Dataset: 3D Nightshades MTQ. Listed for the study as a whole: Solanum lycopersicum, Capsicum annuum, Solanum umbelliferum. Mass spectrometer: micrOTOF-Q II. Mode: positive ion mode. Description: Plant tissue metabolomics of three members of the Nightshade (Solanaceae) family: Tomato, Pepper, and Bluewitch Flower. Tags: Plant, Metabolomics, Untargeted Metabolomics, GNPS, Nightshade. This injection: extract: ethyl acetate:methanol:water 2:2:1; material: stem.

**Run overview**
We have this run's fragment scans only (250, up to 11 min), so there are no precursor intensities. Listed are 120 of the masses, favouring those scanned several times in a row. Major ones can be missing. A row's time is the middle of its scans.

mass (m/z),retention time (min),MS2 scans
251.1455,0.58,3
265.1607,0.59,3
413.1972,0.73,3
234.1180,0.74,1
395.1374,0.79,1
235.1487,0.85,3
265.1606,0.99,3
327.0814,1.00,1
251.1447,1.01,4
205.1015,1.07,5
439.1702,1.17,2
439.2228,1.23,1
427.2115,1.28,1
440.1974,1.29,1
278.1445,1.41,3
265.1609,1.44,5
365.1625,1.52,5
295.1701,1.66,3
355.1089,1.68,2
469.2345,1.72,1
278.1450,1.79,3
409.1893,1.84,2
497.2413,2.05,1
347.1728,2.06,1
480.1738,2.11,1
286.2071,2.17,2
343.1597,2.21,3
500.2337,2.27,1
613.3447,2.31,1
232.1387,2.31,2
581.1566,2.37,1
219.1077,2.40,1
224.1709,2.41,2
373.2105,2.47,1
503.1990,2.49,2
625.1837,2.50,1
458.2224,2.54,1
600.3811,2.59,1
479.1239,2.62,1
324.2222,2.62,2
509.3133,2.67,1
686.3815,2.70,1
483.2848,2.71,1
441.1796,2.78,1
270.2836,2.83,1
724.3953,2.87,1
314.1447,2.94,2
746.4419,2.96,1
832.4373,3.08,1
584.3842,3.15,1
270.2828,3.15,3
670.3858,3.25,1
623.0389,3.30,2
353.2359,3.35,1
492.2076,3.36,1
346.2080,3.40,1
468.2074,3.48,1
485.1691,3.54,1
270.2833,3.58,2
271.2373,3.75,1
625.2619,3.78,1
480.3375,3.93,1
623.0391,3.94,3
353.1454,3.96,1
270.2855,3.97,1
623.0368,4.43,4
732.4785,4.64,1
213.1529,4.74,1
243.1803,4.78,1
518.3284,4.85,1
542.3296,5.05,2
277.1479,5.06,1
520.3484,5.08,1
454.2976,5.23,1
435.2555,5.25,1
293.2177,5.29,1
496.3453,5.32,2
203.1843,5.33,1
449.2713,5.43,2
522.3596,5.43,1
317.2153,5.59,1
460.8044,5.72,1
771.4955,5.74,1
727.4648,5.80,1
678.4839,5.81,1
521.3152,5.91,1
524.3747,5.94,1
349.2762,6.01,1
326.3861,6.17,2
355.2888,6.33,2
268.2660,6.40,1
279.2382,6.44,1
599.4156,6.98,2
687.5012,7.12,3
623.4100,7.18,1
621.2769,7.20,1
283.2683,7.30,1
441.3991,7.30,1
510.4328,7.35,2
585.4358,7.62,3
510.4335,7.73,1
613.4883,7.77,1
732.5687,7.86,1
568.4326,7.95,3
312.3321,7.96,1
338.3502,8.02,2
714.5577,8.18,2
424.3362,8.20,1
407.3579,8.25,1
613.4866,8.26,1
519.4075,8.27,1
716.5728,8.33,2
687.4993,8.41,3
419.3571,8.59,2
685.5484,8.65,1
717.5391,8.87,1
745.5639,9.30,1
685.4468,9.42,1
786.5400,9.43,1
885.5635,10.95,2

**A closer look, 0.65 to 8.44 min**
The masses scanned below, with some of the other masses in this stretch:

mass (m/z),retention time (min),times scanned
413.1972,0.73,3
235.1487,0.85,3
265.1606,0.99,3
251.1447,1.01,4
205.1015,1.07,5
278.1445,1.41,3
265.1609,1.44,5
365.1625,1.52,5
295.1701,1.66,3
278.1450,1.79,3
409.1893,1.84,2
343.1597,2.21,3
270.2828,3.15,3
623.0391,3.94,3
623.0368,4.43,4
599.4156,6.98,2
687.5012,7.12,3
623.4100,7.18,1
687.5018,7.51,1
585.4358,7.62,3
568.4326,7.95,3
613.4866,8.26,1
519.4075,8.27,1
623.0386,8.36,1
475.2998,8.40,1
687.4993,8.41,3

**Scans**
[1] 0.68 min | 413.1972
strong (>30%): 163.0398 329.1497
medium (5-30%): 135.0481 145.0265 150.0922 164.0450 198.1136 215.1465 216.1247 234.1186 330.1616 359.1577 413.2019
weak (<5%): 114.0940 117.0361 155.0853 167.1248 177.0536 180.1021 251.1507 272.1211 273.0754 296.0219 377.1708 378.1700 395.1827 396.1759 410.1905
Likely formula C19H28N2O8 ([M+H]+, ion C19H29N2O8+). A better scan would help confirm this. Confidence 0.75.
Possible structures for C19H28N2O8 [M+H]+ (probability): O=C(C=Cc1ccc(O)c(O)c1)NCCCCNCC(=O)C(O)C(O)C(O)CO (in silico) (13%); other (87%)
Annotated peaks: 395.1827 = C19H27N2O7+ loss of H2O; 377.1708 = C19H25N2O6+ loss of 2 H2O; 329.1497 = C18H21N2O4+; 251.1507 = C11H23O6+; 216.1247 = C10H18NO4+; 198.1136 = C10H16NO3+; 180.1021 = C10H14NO2+; 163.0398 = C9H7O3+; 150.0922 = C9H12NO+

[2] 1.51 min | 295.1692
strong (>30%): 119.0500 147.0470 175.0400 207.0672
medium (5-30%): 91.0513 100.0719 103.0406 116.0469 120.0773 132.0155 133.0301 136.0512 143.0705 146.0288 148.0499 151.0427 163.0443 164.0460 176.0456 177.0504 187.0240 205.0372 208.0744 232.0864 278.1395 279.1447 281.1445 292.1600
Ion formula probably C15H23N2O4+. A better scan would help confirm this. Confidence 0.52.
Possible structures for C15H22N2O4 [M+H]+ (probability): Sinapoylputrescine, COc1cc(C=CC(=O)NCCCCN)cc(OC)c1O (34%); other (66%)
Annotated peaks: 278.1395 = C15H20NO4+ loss of NH3; 207.0672 = C11H11O4+ loss of C4H12N2; 143.0705 = C7H11O3+; 133.0301 = C8H5O2+; 119.0500 = C8H7O+; 103.0406 = C4H7O3+; 91.0513 = C2H7N2O2+

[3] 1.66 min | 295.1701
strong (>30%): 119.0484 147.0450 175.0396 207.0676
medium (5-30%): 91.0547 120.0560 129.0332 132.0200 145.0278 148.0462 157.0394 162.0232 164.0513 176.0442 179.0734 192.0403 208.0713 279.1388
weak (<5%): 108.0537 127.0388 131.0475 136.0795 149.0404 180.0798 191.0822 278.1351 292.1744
Likely Sinapoylputrescine, COc1cc(C=CC(=O)NCCCCN)cc(OC)c1O (C15H22N2O4, [M+H]+). Confidence 0.76.
Possible structures for C15H22N2O4 [M+H]+ (probability): Sinapoylputrescine, COc1cc(C=CC(=O)NCCCCN)cc(OC)c1O (76%); other (24%)
Annotated peaks: 207.0676 = C11H11O4+ loss of C4H12N2; 191.0822 = C10H11N2O2+; 157.0394 = C9H5N2O+; 147.0450 = C9H7O2+ coumaroyl acylium; 145.0278 = C9H5O2+; 129.0332 = C9H5O+; 119.0484 = C8H7O+; 91.0547 = C7H7+ benzyl/tropylium

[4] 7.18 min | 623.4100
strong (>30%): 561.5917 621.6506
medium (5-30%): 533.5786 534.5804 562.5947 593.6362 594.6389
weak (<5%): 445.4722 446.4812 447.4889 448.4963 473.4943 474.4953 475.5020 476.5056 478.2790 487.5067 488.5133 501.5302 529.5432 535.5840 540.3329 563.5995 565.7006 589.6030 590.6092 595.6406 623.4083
Composition C40H56NaO4+; not identified further. This ion alone may not settle the call. Much of the strong signal is not assigned to this ion.

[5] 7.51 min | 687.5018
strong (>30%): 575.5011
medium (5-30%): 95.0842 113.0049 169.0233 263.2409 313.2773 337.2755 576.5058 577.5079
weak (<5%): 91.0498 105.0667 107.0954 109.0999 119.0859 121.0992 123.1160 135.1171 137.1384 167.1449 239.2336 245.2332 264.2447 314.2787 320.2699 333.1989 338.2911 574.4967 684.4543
[M+H]+ of C38H71O8P; a weak lead is CCCCCC=CCC=CCCCCCCCC(=O)OC(COC(=O)CCCCCCCCCCCCCCC)COP(=O)(O)OC or something close to it. Confidence 0.60.
Annotated peaks: 337.2755 = C21H37O3+; 313.2773 = C19H37O3+; 95.0842 = C7H11+

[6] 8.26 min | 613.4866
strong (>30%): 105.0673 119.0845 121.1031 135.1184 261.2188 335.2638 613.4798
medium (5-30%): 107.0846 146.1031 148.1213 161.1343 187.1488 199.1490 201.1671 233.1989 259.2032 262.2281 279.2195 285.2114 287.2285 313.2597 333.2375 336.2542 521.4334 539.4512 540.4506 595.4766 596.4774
Likely formula C39H64O5 ([M+H]+, ion C39H65O5+). Confidence 0.76.
Annotated peaks: 613.4798 = precursor; 595.4766 = C39H63O4+ loss of H2O; 539.4512 = C36H59O3+ loss of C3H6O2; 521.4334 = C36H57O2+ loss of C3H8O3; 279.2195 = C14H31O5+; 261.2188 = C18H29O+; 259.2032 = C18H27O+; 199.1490 = C15H19+; 187.1488 = C14H19+; 161.1343 = C12H17+; 135.1184 = C10H15+; 121.1031 = C9H13+; 119.0845 = C9H11+; 107.0846 = C8H11+

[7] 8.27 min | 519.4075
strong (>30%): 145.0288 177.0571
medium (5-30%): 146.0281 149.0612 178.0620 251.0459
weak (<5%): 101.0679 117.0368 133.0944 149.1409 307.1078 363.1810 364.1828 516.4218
Likely formula C32H54O5 ([M+H]+, ion C32H55O5+). Much of the strong signal is not assigned to this ion.

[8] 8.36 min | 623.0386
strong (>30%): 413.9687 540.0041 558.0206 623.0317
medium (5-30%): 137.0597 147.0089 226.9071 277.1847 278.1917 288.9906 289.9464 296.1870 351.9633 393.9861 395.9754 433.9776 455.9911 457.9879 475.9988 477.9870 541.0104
Likely inorganic or metal-containing ion. A better scan would help confirm this. Confidence 0.77.

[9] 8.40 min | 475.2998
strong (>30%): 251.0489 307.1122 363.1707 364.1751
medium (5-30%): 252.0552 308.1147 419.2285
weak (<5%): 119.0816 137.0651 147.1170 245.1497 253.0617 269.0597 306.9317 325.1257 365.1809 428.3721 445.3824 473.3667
Likely formula C28H43O4P ([M+H]+, ion C28H44O4P+). Confidence 0.90. Class: Organic phosphoric acids and derivatives.
Annotated peaks: 363.1707 = C20H28O4P+; 307.1122 = C16H20O4P+

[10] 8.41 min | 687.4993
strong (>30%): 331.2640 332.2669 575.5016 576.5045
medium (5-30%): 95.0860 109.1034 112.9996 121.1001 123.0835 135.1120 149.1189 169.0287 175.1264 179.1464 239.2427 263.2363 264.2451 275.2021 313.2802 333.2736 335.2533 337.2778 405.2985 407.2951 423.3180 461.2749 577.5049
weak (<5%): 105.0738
Likely CCCCCC=CCC=CCCCCCCCC(=O)OC(COC(=O)CCCCCCCCCCCCCCC)COP(=O)(O)OC or a close isomer (C38H71O8P, [M+H]+). Confidence 0.76. Class: Glycerophospholipids.
Possible structures for C38H71O8P [M+H]+ (probability): CCCCCC=CCC=CCCCCCCCC(=O)OC(COC(=O)CCCCCCCCCCCCCCC)COP(=O)(O)OC (16%); CCCCCCCC=CCCCCCCCC(=O)OCC(COP(=O)(O)OC)OC(=O)CCCCCCCC=CCCCCCCC (9%); CCCCCCC=CCC=CCCCCCCCCCC(=O)OC(COC(=O)CCCCCCCCCCCC)COP(=O)(O)OC (5%); CCCCC=CCCCCCCCC(=O)OCC(COP(=O)(O)OC)OC(=O)CCCCCCCCCC=CCCCCCCCC (5%); CCCCC=CCCCCCCCCCC(=O)OC(COC(=O)CCCCCCCCCC=CCCCCCC)COP(=O)(O)OC (5%); other (60%)
Annotated peaks: 407.2951 = C21H44O5P+; 405.2985 = C25H41O4+; 337.2778 = C21H37O3+; 331.2640 = C22H35O2+; 275.2021 = C18H27O2+; 263.2363 = C18H31O+; 149.1189 = C7H17O3+; 121.1001 = C9H13+; 112.9996 = CH6O4P+; 95.0860 = C7H11+

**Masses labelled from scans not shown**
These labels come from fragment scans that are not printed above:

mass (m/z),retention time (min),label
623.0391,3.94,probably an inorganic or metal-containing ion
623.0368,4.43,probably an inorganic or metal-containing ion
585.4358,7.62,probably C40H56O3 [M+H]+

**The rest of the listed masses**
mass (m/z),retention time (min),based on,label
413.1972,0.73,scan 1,probably C19H28N2O8 [M+H]+
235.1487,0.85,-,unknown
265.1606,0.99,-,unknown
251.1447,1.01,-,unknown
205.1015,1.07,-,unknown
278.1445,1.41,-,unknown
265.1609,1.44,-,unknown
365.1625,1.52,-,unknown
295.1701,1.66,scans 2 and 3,"likely Sinapoylputrescine, C15H22N2O4 [M+H]+"
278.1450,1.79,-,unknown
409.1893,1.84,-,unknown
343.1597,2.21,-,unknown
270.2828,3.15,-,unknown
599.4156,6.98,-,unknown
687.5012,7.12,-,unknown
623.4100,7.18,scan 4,probably C40H56NaO4+ (the spectrum may be mixed)
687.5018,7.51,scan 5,"tentatively CCCCCC=CCC=CCCCCCCCC(=O)OC(COC(=O)CCCCCCCCCCCCCCC)COP(=O)(O)OC or an isomer, C38H71O8P [M+H]+"
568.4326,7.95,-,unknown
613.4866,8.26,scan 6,probably C39H64O5 [M+H]+
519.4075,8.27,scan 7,probably C32H54O5 [M+H]+ (the spectrum may be mixed)
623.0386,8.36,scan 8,probably an inorganic or metal-containing ion
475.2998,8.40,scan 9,probably C28H43O4P [M+H]+
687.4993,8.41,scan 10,"likely CCCCCC=CCC=CCCCCCCCC(=O)OC(COC(=O)CCCCCCCCCCCCCCC)COP(=O)(O)OC or an isomer, C38H71O8P [M+H]+"